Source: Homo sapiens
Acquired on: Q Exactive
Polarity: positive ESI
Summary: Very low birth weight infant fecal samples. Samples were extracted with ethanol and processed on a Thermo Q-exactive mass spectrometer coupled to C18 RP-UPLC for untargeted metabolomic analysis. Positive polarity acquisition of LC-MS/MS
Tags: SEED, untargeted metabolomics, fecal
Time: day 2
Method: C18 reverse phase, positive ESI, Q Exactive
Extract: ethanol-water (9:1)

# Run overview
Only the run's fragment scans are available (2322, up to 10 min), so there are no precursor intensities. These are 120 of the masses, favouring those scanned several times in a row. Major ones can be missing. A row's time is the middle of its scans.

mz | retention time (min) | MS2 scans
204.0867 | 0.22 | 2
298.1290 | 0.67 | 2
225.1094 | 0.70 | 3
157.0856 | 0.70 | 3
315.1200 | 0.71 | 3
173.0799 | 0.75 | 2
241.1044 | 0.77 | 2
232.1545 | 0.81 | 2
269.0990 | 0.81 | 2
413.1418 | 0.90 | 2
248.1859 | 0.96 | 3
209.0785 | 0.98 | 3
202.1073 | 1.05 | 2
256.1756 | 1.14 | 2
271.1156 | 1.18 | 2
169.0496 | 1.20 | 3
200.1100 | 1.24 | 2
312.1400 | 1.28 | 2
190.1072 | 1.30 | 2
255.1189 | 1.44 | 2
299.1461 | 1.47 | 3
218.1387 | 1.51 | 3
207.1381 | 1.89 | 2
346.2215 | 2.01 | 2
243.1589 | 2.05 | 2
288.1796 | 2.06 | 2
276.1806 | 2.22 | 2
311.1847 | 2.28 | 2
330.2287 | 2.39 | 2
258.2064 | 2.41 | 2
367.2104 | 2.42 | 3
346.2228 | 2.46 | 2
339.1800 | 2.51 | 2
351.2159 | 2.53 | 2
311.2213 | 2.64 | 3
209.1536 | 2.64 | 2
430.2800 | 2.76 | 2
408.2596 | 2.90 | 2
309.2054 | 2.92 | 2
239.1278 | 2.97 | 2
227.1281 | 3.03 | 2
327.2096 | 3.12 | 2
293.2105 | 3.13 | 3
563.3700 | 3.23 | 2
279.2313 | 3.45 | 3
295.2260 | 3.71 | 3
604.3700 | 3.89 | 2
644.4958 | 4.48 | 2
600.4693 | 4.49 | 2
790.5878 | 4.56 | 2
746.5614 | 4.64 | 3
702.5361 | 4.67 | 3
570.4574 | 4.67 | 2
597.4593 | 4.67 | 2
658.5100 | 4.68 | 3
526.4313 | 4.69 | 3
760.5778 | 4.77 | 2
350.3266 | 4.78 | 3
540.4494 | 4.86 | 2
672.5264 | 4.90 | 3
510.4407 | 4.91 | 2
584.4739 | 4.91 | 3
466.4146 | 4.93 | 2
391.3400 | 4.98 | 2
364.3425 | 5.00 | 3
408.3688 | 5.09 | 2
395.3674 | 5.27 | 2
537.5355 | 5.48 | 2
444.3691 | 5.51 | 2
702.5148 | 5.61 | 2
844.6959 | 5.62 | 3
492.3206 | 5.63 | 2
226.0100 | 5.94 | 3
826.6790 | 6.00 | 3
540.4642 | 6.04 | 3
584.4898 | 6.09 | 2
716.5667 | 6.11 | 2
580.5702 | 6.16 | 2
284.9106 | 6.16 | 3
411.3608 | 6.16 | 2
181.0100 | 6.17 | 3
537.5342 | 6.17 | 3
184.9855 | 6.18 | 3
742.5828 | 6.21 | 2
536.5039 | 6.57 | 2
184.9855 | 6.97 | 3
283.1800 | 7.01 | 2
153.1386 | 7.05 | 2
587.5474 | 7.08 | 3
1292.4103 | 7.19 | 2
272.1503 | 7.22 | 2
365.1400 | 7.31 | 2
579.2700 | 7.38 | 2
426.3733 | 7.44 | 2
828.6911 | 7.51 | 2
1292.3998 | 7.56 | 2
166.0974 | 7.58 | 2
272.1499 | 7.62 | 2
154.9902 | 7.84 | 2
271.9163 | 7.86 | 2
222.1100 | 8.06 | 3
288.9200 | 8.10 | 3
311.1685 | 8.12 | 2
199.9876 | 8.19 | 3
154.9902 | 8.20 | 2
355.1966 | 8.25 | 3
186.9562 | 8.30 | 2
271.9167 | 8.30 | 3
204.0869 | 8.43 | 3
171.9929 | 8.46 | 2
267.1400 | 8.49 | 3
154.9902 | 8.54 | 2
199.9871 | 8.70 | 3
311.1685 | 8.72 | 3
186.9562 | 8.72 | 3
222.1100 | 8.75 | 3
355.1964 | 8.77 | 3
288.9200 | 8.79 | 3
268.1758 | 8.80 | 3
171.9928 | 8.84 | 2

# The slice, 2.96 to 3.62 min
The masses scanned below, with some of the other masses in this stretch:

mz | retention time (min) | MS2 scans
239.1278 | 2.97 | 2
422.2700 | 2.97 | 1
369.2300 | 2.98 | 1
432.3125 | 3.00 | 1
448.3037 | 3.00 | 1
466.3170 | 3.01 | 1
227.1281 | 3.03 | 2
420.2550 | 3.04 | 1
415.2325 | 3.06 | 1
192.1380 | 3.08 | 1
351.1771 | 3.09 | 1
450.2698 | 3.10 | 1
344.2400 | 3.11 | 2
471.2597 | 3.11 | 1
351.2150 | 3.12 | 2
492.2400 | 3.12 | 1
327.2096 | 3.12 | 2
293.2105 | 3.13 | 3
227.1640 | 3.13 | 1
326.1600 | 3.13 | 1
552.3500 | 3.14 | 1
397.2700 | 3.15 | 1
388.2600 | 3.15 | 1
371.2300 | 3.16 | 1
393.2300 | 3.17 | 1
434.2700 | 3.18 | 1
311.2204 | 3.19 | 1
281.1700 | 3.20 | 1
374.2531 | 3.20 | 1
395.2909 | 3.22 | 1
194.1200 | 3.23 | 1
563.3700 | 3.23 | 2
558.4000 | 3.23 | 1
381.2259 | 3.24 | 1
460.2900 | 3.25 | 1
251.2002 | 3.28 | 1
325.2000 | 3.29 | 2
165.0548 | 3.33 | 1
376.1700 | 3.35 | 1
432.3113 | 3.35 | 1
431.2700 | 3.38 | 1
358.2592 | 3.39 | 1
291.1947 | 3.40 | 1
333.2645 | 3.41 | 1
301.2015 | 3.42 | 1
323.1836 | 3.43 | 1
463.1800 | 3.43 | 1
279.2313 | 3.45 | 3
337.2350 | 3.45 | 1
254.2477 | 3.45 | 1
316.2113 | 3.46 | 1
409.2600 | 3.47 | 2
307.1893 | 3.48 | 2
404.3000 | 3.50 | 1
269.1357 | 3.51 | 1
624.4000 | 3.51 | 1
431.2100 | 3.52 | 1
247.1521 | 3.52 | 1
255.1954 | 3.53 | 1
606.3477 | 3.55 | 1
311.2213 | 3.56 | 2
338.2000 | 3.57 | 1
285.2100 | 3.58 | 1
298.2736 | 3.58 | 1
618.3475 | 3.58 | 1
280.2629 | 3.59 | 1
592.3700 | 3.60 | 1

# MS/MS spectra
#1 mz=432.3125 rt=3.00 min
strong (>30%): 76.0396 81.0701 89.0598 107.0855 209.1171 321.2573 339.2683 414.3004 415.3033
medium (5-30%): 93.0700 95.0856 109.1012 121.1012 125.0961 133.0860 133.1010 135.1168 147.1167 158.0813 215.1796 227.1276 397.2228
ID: [M+H-H2O]+ of C26H43NO5; probably Glycoursodeoxycholic acid, CC(CCC(=O)NCC(=O)O)C1CCC2C3C(O)CC4CC(O)CCC4(C)C3CCC12C or a near isomer.
Annotated peaks:
- 76.0396 C2H6NO2+
- 81.0701 C6H9+
- 93.0700 C7H9+
- 95.0856 C7H11+
- 107.0855 C8H11+
- 109.1012 C8H13+
- 121.1012 C9H13+
- 125.0961 C8H13O+
- 133.1010 C10H13+
- 135.1168 C10H15+
- 147.1167 C11H15+
- 158.0813 C7H12NO3+
- 209.1171 C12H17O3+
- 215.1796 C16H23+
- 227.1276 C12H19O4+
- 321.2573 C24H33+
- 339.2683 C24H35O+ (C2H7NO3 lost)
- 414.3004 C26H40NO3+ (H2O lost)

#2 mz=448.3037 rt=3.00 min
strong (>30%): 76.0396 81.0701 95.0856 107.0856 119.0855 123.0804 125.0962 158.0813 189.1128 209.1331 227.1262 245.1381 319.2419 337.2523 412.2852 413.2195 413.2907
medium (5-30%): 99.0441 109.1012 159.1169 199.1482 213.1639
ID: [M+H-H2O]+ of C26H43NO6; a weak lead is glycocholic acid, CC(CCC(=O)NCC(=O)O)C1CCC2C3C(O)CC4CC(O)CCC4(C)C3CC(O)C12C or something close to it.
Chance of each structure:
- glycocholic acid, CC(CCC(=O)NCC(=O)O)C1CCC2C3C(O)CC4CC(O)CCC4(C)C3CC(O)C12C as [M+H-H2O]+, p=0.17
- CC(CCC(=O)NCC(=O)O)C1CCC2C3C(O)C=C4CC(O)CCC4(C)C3CCC12C as [M+H]+, p=0.03
- other, p=0.80
Annotated peaks:
- 76.0396 C2H6NO2+
- 81.0701 C6H9+
- 95.0856 C7H11+
- 99.0441 C5H7O2+
- 107.0856 C8H11+
- 109.1012 C8H13+
- 119.0855 C9H11+
- 123.0804 C8H11O+
- 125.0962 C8H13O+
- 158.0813 C7H12NO3+
- 159.1169 C12H15+
- 189.1128 C9H17O4+
- 199.1482 C15H19+
- 209.1331 C16H17+
- 213.1639 C16H21+
- 227.1262 C12H19O4+
- 245.1381 C12H21O5+
- 319.2419 C24H31+
- 337.2523 C24H33O+
- 412.2852 C26H38NO3+ (2 H2O lost)

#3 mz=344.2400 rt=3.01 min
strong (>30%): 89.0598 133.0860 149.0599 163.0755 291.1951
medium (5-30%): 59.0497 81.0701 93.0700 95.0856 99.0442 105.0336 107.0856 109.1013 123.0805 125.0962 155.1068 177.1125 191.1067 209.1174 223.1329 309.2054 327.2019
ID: Small ions: 109.1013 C8H13+, 107.0856 C8H11+, 95.0856 C7H11+, 93.0700 C7H9+, 89.0598 C4H9O2+, 81.0701 C6H9+, 59.0497 C3H7O+. Commonly read as 89.0598 (polyethylene glycol unit), though other structures fit.

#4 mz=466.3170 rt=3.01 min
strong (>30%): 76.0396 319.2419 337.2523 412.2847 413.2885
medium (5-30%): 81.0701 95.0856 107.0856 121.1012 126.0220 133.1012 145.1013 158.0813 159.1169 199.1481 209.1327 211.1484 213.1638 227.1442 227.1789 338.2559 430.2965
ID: [M+H]+ of glycocholic acid (C26H43NO6); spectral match. CC(CCC(=O)NCC(=O)O)C1CCC2C3C(O)CC4CC(O)CCC4(C)C3CC(O)C12C.
Annotated peaks:
- 76.0396 C2H6NO2+
- 81.0701 C6H9+
- 95.0856 C7H11+
- 107.0856 C8H11+
- 121.1012 C9H13+
- 133.1012 C10H13+
- 145.1013 C11H13+
- 158.0813 C7H12NO3+
- 159.1169 C12H15+
- 199.1481 C15H19+
- 209.1327 C16H17+
- 211.1484 C16H19+
- 213.1638 C16H21+
- 227.1442 C16H19O+
- 227.1789 C17H23+
- 319.2419 C24H31+
- 337.2523 C24H33O+
- 412.2847 C26H38NO3+ (3 H2O lost)
- 430.2965 C26H40NO4+ (2 H2O lost)

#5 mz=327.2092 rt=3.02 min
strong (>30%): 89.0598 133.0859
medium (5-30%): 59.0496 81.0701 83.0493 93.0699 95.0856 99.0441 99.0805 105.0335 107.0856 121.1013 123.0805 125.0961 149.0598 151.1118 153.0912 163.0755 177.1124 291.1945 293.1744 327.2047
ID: Small ions: 121.1013 C9H13+, 107.0856 C8H11+, 95.0856 C7H11+, 93.0699 C7H9+, 89.0598 C4H9O2+, 81.0701 C6H9+, 59.0496 C3H7O+. Commonly read as 89.0598 (polyethylene glycol unit), though other structures fit.

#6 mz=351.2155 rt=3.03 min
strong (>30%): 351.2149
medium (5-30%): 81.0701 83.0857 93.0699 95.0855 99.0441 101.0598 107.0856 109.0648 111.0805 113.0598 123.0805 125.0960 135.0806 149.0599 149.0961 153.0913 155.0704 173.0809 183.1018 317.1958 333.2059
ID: Best ion formula, uncertain: C20H31O5+. This scan alone may not settle the call.
Annotated peaks:
- 81.0701 C6H9+
- 83.0857 C6H11+
- 93.0699 C7H9+
- 95.0855 C7H11+
- 99.0441 C5H7O2+
- 101.0598 C5H9O2+
- 107.0856 C8H11+
- 109.0648 C7H9O+
- 111.0805 C7H11O+
- 113.0598 C6H9O2+
- 123.0805 C8H11O+
- 125.0960 C8H13O+
- 135.0806 C9H11O+
- 149.0599 C9H9O2+
- 149.0961 C10H13O+
- 153.0913 C9H13O2+
- 155.0704 C8H11O3+
- 173.0809 C8H13O4+
- 183.1018 C10H15O3+
- 333.2059 C20H29O4+ (H2O lost)
- 351.2149 C20H31O5+ precursor

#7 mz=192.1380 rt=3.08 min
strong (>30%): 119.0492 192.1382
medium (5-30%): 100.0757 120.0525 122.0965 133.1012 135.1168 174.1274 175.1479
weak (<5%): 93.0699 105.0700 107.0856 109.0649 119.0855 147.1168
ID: Composition C12H18NO+; not identified further.
Annotated peaks:
- 100.0757 C5H10NO+ (C7H8 lost)
- 119.0492 C8H7O+ (C4H11N lost)
- 122.0965 C8H12N+ (C4H6O lost)
- 133.1012 C10H13+ (C2H5NO lost)
- 135.1168 C10H15+ (C2H3NO lost)
- 174.1274 C12H16N+ (H2O lost)
- 192.1382 C12H18NO+ precursor

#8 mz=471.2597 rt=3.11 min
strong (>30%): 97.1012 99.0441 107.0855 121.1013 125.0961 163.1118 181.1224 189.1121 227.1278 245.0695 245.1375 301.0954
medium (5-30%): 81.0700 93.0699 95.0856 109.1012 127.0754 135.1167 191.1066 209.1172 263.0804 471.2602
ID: Best ion formula, uncertain: C24H39O9+.
Annotated peaks:
- 81.0700 C6H9+
- 93.0699 C7H9+
- 95.0856 C7H11+
- 97.1012 C7H13+
- 99.0441 C5H7O2+
- 107.0855 C8H11+
- 109.1012 C8H13+
- 121.1013 C9H13+
- 125.0961 C8H13O+
- 127.0754 C7H11O2+
- 135.1167 C10H15+
- 163.1118 C11H15O+
- 181.1224 C11H17O2+
- 189.1121 C9H17O4+
- 191.1066 C12H15O2+
- 209.1172 C12H17O3+
- 227.1278 C12H19O4+
- 245.1375 C12H21O5+
- 471.2602 C24H39O9+ precursor

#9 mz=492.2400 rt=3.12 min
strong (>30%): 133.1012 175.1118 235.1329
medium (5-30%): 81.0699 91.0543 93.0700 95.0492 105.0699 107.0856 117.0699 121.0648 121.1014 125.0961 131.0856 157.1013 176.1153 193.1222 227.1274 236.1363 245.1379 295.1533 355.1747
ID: Likely formula C22H34O11 ([M+NH4]+, ion C22H38NO11+).
Annotated peaks:
- 81.0699 C6H9+
- 91.0543 C7H7+
- 93.0700 C7H9+
- 95.0492 C6H7O+
- 105.0699 C8H9+
- 107.0856 C8H11+
- 117.0699 C9H9+
- 121.0648 C8H9O+
- 121.1014 C9H13+
- 125.0961 C8H13O+
- 131.0856 C10H11+
- 133.1012 C10H13+
- 157.1013 C12H13+
- 175.1118 C12H15O+
- 193.1222 C12H17O2+
- 227.1274 C12H19O4+
- 235.1329 C14H19O3+
- 245.1379 C12H21O5+
- 295.1533 C16H23O5+
- 355.1747 C18H27O7+

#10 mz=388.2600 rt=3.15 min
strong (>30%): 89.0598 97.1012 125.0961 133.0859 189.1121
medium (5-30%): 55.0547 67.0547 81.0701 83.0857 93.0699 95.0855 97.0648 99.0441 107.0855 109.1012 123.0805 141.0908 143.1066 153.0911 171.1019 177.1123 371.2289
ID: Small ions: 109.1012 C8H13+, 107.0855 C8H11+, 97.1012 C7H13+, 95.0855 C7H11+, 93.0699 C7H9+, 89.0598 C4H9O2+, 83.0857 C6H11+, 81.0701 C6H9+, 67.0547 C5H7+, 55.0547 C4H7+. Commonly read as 89.0598 (polyethylene glycol unit), though other structures fit. Ranked ion formulas (unconfirmed): C20H39NO4P+, score 0.14.

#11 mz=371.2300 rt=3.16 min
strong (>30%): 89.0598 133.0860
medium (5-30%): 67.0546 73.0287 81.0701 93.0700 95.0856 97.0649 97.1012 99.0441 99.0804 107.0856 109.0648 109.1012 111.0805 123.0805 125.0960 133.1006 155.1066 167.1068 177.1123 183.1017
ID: Likely Octaethylene glycol, OCCOCCOCCOCCOCCOCCOCCOCCO (C16H34O9, [M+H]+). This scan alone may not settle the call.
Chance of each structure for C16H34O9 [M+H]+:
- Octaethylene glycol, OCCOCCOCCOCCOCCOCCOCCOCCO, p=0.75
- other, p=0.25
Annotated peaks:
- 67.0546 C5H7+
- 73.0287 C3H5O2+
- 81.0701 C6H9+
- 89.0598 C4H9O2+
- 93.0700 C7H9+
- 95.0856 C7H11+
- 97.0649 C6H9O+
- 97.1012 C7H13+
- 99.0441 C5H7O2+
- 99.0804 C6H11O+
- 107.0856 C8H11+
- 109.0648 C7H9O+
- 109.1012 C8H13+
- 111.0805 C7H11O+
- 123.0805 C8H11O+
- 125.0960 C8H13O+
- 133.0860 C6H13O3+
- 133.1006 C10H13+
- 155.1066 C9H15O2+
- 167.1068 C10H15O2+
- 177.1123 C8H17O4+
- 183.1017 C10H15O3+

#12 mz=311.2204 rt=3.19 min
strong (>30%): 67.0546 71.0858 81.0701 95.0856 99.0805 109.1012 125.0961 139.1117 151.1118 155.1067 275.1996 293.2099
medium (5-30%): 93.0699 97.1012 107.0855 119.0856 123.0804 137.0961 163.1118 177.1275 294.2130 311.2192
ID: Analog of FA 18:3;O; mass difference +15.9949, +O. Ion C18H31O4+, neutral C18H30O4. The scaffold is a hypothesis.
Annotated peaks:
- 67.0546 C5H7+
- 71.0858 C5H11+
- 81.0701 C6H9+
- 93.0699 C7H9+
- 95.0856 C7H11+
- 97.1012 C7H13+
- 99.0805 C6H11O+
- 107.0855 C8H11+
- 109.1012 C8H13+
- 119.0856 C9H11+
- 123.0804 C8H11O+
- 125.0961 C8H13O+
- 137.0961 C9H13O+
- 139.1117 C9H15O+
- 151.1118 C10H15O+
- 163.1118 C11H15O+
- 177.1275 C12H17O+
- 293.2099 C18H29O3+ (H2O lost)
- 311.2192 C18H31O4+ precursor

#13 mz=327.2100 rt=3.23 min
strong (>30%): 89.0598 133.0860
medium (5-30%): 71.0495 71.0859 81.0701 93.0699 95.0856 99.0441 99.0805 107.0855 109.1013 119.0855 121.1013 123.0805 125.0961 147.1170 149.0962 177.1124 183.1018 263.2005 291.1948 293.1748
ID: Small ions: 147.1170 C11H15+, 121.1013 C9H13+, 119.0855 C9H11+, 109.1013 C8H13+, 107.0855 C8H11+, 95.0856 C7H11+, 93.0699 C7H9+, 89.0598 C4H9O2+, 81.0701 C6H9+, 71.0859 C5H11+. Commonly read as 89.0598 (polyethylene glycol unit), though other structures fit.

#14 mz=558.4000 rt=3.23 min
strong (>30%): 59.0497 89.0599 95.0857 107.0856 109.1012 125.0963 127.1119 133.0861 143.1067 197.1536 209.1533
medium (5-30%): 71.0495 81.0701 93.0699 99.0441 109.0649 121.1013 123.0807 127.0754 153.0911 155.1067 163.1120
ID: Likely formula C30H52O8 ([M+NH4]+, ion C30H56NO8+).
Annotated peaks:
- 59.0497 C3H7O+
- 71.0495 C4H7O+
- 81.0701 C6H9+
- 93.0699 C7H9+
- 95.0857 C7H11+
- 99.0441 C5H7O2+
- 107.0856 C8H11+
- 109.0649 C7H9O+
- 109.1012 C8H13+
- 121.1013 C9H13+
- 123.0807 C8H11O+
- 125.0963 C8H13O+
- 127.0754 C7H11O2+
- 127.1119 C8H15O+
- 143.1067 C8H15O2+
- 153.0911 C9H13O2+
- 155.1067 C9H15O2+
- 163.1120 C11H15O+
- 197.1536 C12H21O2+
- 209.1533 C13H21O2+

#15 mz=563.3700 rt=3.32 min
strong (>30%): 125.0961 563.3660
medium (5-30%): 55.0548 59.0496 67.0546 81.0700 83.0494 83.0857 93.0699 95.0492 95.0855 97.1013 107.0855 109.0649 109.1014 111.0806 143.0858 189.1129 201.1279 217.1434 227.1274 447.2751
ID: Small ions: 143.0858 C11H11+, 109.1014 C8H13+, 107.0855 C8H11+, 97.1013 C7H13+, 95.0855 C7H11+, 93.0699 C7H9+, 83.0857 C6H11+, 81.0700 C6H9+, 67.0546 C5H7+, 59.0496 C3H7O+, 55.0548 C4H7+. Ranked ion formulas (unconfirmed): C31H51N2O7+, score 0.16; C36H51O5+, score 0.10.

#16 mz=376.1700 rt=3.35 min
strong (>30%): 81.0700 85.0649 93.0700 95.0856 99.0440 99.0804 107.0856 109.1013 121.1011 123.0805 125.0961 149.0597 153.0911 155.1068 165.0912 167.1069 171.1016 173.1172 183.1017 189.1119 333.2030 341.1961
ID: Small ions: 121.1011 C9H13+, 109.1013 C8H13+, 107.0856 C8H11+, 95.0856 C7H11+, 93.0700 C7H9+, 81.0700 C6H9+.

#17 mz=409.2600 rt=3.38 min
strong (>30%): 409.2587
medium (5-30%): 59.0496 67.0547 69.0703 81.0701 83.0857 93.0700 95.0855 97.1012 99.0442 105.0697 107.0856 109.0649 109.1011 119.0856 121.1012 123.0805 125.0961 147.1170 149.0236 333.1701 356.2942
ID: Small ions: 147.1170 C11H15+, 121.1012 C9H13+, 119.0856 C9H11+, 109.1011 C8H13+, 107.0856 C8H11+, 105.0697 C8H9+, 97.1012 C7H13+, 95.0855 C7H11+, 93.0700 C7H9+, 83.0857 C6H11+, 81.0701 C6H9+, 69.0703 C5H9+, 67.0547 C5H7+, 59.0496 C3H7O+. Ranked ion formulas (unconfirmed): C23H37O6+, score 0.31. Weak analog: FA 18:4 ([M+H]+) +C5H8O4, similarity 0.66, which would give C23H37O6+.

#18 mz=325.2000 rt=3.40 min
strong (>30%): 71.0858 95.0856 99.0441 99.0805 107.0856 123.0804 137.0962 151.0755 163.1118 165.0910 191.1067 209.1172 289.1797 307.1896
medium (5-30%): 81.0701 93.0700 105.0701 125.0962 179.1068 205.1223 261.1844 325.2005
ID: Tentatively the lipid FA 18:4;O3 (C18H28O5, [M+H]+).
Annotated peaks:
- 71.0858 C5H11+
- 81.0701 C6H9+
- 93.0700 C7H9+
- 95.0856 C7H11+
- 99.0441 C5H7O2+
- 99.0805 C6H11O+
- 105.0701 C8H9+
- 107.0856 C8H11+
- 123.0804 C8H11O+
- 125.0962 C8H13O+
- 137.0962 C9H13O+
- 151.0755 C9H11O2+
- 163.1118 C11H15O+
- 165.0910 C10H13O2+
- 179.1068 C11H15O2+
- 191.1067 C12H15O2+
- 205.1223 C13H17O2+
- 209.1172 C12H17O3+
- 261.1844 C17H25O2+ (CH2O2 + H2O lost)
- 289.1797 C18H25O3+ (2 H2O lost)
- 307.1896 C18H27O4+ (H2O lost)
- 325.2005 C18H29O5+ precursor

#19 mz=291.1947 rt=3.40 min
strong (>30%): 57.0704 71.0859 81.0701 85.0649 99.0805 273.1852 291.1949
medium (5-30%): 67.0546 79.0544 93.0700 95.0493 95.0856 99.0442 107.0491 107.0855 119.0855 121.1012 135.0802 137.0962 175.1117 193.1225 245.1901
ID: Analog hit: FA 18:3;O | [M+H]+ | delta -4.0313 | -H4. That gives C18H26O3 ([M+H]+). Likely change: four fewer hydrogens (two more double bonds or rings). The link is tentative.
Annotated peaks:
- 57.0704 C4H9+
- 67.0546 C5H7+
- 71.0859 C5H11+
- 79.0544 C6H7+
- 81.0701 C6H9+
- 93.0700 C7H9+
- 95.0493 C6H7O+
- 95.0856 C7H11+
- 99.0805 C6H11O+
- 107.0491 C7H7O+
- 107.0855 C8H11+
- 119.0855 C9H11+
- 121.1012 C9H13+
- 137.0962 C9H13O+
- 175.1117 C12H15O+
- 273.1852 C18H25O2+ (H2O lost)
- 291.1949 C18H27O3+ precursor

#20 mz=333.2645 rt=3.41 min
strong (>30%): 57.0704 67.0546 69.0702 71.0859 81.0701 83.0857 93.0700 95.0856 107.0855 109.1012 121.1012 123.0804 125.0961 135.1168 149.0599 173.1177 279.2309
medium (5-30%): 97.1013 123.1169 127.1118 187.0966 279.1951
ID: Composition C18H37O5+; not identified further.
Annotated peaks:
- 57.0704 C4H9+
- 67.0546 C5H7+
- 69.0702 C5H9+
- 71.0859 C5H11+
- 81.0701 C6H9+
- 83.0857 C6H11+
- 93.0700 C7H9+
- 95.0856 C7H11+
- 97.1013 C7H13+
- 107.0855 C8H11+
- 109.1012 C8H13+
- 121.1012 C9H13+
- 123.0804 C8H11O+
- 123.1169 C9H15+
- 125.0961 C8H13O+
- 127.1118 C8H15O+
- 135.1168 C10H15+
- 173.1177 C9H17O3+
- 279.2309 C18H31O2+ (3 H2O lost)

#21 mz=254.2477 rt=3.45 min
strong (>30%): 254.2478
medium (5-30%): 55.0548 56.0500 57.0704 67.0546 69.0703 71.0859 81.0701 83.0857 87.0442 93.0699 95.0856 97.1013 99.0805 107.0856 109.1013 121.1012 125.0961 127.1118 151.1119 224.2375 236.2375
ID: Composition C16H32NO+; not identified further.
Annotated peaks:
- 55.0548 C4H7+
- 56.0500 C3H6N+
- 57.0704 C4H9+
- 67.0546 C5H7+
- 69.0703 C5H9+
- 71.0859 C5H11+
- 81.0701 C6H9+
- 83.0857 C6H11+
- 93.0699 C7H9+
- 95.0856 C7H11+
- 97.1013 C7H13+
- 99.0805 C6H11O+
- 107.0856 C8H11+
- 109.1013 C8H13+
- 121.1012 C9H13+
- 125.0961 C8H13O+
- 127.1118 C8H15O+
- 224.2375 C15H30N+ (CH2O lost)
- 236.2375 C16H30N+ (H2O lost)
- 254.2478 C16H32NO+ precursor

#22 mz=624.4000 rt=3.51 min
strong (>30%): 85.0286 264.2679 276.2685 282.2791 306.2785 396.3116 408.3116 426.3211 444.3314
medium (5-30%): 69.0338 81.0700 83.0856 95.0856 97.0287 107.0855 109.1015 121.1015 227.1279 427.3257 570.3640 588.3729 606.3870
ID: Losses from the precursor: H2O to 606.3870. Small ions: 121.1015 C9H13+, 109.1015 C8H13+, 107.0855 C8H11+, 95.0856 C7H11+, 85.0286 C4H5O2+, 83.0856 C6H11+, 81.0700 C6H9+. Ranked ion formulas (unconfirmed): C36H54N3O6+, score 0.11.

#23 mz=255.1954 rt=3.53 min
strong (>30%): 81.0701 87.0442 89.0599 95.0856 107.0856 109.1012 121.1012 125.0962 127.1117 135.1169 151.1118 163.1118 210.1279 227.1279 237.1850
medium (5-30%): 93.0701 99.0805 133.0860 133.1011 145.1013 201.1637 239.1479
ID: Likely formula C15H26O3 ([M+H]+, ion C15H27O3+).
Annotated peaks:
- 81.0701 C6H9+
- 87.0442 C4H7O2+
- 93.0701 C7H9+
- 95.0856 C7H11+
- 99.0805 C6H11O+
- 107.0856 C8H11+
- 109.1012 C8H13+
- 121.1012 C9H13+
- 125.0962 C8H13O+
- 127.1117 C8H15O+
- 133.1011 C10H13+
- 135.1169 C10H15+
- 151.1118 C10H15O+
- 201.1637 C15H21+ (3 H2O lost)
- 237.1850 C15H25O2+ (H2O lost)

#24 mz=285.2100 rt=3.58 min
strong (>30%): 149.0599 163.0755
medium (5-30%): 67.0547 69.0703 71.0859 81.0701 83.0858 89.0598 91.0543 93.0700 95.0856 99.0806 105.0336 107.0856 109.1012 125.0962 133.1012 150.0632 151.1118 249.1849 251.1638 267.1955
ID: Small ions: 109.1012 C8H13+, 107.0856 C8H11+, 95.0856 C7H11+, 93.0700 C7H9+, 83.0858 C6H11+, 81.0701 C6H9+, 71.0859 C5H11+, 69.0703 C5H9+, 67.0547 C5H7+.

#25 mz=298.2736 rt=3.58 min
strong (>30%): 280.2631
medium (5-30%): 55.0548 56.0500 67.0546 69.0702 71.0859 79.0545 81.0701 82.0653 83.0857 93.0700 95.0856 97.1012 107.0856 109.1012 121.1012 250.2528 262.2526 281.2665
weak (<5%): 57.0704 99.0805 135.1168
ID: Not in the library, but it fragments like SPB 17:1;O2 offset by +12.0000 = +C. Formula C18H35NO2, [M+H]+. The link is tentative.
Annotated peaks:
- 55.0548 C4H7+
- 56.0500 C3H6N+
- 57.0704 C4H9+
- 67.0546 C5H7+
- 69.0702 C5H9+
- 71.0859 C5H11+
- 79.0545 C6H7+
- 81.0701 C6H9+
- 82.0653 C5H8N+
- 83.0857 C6H11+
- 93.0700 C7H9+
- 95.0856 C7H11+
- 97.1012 C7H13+
- 107.0856 C8H11+
- 109.1012 C8H13+
- 121.1012 C9H13+
- 135.1168 C10H15+
- 250.2528 C17H32N+ (CH4O2 lost)
- 262.2526 C18H32N+ (2 H2O lost)
- 280.2631 C18H34NO+ (H2O lost)

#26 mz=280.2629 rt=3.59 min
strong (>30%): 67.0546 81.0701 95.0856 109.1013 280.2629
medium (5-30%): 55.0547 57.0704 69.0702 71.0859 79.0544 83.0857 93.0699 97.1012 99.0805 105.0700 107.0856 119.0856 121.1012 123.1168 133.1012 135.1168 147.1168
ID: Elutes with scan 25, and the two masses fit one molecule, C18H35NO2, as [M+H]+ there and [M+H-H2O]+ here. Tentatively the lipid SPB 18:2;O2 (C18H35NO2, [M+H-H2O]+).
Annotated peaks:
- 55.0547 C4H7+
- 57.0704 C4H9+
- 67.0546 C5H7+
- 69.0702 C5H9+
- 71.0859 C5H11+
- 79.0544 C6H7+
- 81.0701 C6H9+
- 83.0857 C6H11+
- 93.0699 C7H9+
- 95.0856 C7H11+
- 97.1012 C7H13+
- 99.0805 C6H11O+
- 105.0700 C8H9+
- 107.0856 C8H11+
- 109.1013 C8H13+
- 119.0856 C9H11+
- 121.1012 C9H13+
- 123.1168 C9H15+
- 133.1012 C10H13+
- 135.1168 C10H15+
- 147.1168 C11H15+
- 280.2629 C18H34NO+ precursor

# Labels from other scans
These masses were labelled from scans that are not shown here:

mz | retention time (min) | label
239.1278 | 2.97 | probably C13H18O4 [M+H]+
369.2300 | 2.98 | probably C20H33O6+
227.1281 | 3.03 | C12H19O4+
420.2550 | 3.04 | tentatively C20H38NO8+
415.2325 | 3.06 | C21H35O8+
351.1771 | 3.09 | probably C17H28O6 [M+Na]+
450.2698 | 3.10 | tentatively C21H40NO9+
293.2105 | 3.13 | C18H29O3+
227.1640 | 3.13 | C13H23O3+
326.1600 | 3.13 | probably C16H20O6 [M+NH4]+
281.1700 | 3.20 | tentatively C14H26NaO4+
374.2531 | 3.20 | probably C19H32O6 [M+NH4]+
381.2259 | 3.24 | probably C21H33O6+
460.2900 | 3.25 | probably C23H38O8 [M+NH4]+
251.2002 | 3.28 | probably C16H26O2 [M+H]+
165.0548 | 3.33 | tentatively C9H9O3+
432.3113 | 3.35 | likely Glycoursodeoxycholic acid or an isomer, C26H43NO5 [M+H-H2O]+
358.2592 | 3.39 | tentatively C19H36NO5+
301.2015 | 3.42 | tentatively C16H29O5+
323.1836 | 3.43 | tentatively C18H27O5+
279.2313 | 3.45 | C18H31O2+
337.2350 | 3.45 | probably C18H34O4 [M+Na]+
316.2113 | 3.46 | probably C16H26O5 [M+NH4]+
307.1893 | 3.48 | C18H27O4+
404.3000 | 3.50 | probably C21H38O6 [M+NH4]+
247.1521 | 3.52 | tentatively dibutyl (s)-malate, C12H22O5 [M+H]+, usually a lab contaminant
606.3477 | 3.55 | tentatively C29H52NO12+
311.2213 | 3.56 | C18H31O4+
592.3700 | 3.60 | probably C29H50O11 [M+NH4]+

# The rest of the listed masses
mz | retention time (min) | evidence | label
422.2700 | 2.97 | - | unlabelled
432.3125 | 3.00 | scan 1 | likely Glycoursodeoxycholic acid or an isomer, C26H43NO5 [M+H-H2O]+
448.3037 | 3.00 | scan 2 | tentatively glycocholic acid or an isomer, C26H43NO6 [M+H-H2O]+
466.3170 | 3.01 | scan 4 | putatively glycocholic acid, C26H43NO6 [M+H]+
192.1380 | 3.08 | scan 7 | C12H18NO+
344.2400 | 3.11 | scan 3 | unlabelled
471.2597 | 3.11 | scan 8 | tentatively C24H39O9+
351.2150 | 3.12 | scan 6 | tentatively C20H31O5+
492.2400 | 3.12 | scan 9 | probably C22H34O11 [M+NH4]+
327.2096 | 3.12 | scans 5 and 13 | unlabelled
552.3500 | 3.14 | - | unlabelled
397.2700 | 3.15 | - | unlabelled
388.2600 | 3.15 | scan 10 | unlabelled
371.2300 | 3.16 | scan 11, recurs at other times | likely Octaethylene glycol, C16H34O9 [M+H]+, usually a lab contaminant (perhaps background, or a peak's tail)
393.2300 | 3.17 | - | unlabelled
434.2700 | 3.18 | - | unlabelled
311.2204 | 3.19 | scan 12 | C18H31O4+
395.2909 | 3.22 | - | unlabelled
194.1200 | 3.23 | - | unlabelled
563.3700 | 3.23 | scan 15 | unlabelled
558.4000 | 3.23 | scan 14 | probably C30H52O8 [M+NH4]+
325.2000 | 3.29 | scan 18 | tentatively FA 18:4;O3, C18H28O5 [M+H]+
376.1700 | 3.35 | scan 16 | unlabelled
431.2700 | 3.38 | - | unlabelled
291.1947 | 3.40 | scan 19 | probably C18H26O3 [M+H]+
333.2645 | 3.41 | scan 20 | C18H37O5+
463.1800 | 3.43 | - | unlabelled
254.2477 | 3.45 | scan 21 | C16H32NO+
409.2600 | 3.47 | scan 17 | unlabelled
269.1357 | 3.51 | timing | probably [M+Na]+ of the molecule that gives 247.1521 (tentatively dibutyl (s)-malate), usually a lab contaminant
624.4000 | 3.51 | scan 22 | unlabelled
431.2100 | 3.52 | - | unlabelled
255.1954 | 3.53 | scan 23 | probably C15H26O3 [M+H]+
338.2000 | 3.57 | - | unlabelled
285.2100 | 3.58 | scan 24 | unlabelled
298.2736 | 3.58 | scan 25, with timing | probably [M+H]+ of the molecule that gives 280.2629 (tentatively SPB 18:2;O2)
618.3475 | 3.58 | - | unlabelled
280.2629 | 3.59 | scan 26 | tentatively SPB 18:2;O2, C18H35NO2 [M+H-H2O]+

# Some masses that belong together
- At 3.52 min, 2 masses probably come from one molecule, tentatively dibutyl (s)-malate (C12H22O5), usually a lab contaminant: 247.1521 [M+H]+ and 269.1357 [M+Na]+.
- At 3.59 min, 2 masses probably come from one molecule, tentatively SPB 18:2;O2 (C18H35NO2): 280.2629 [M+H-H2O]+ and 298.2736 [M+H]+.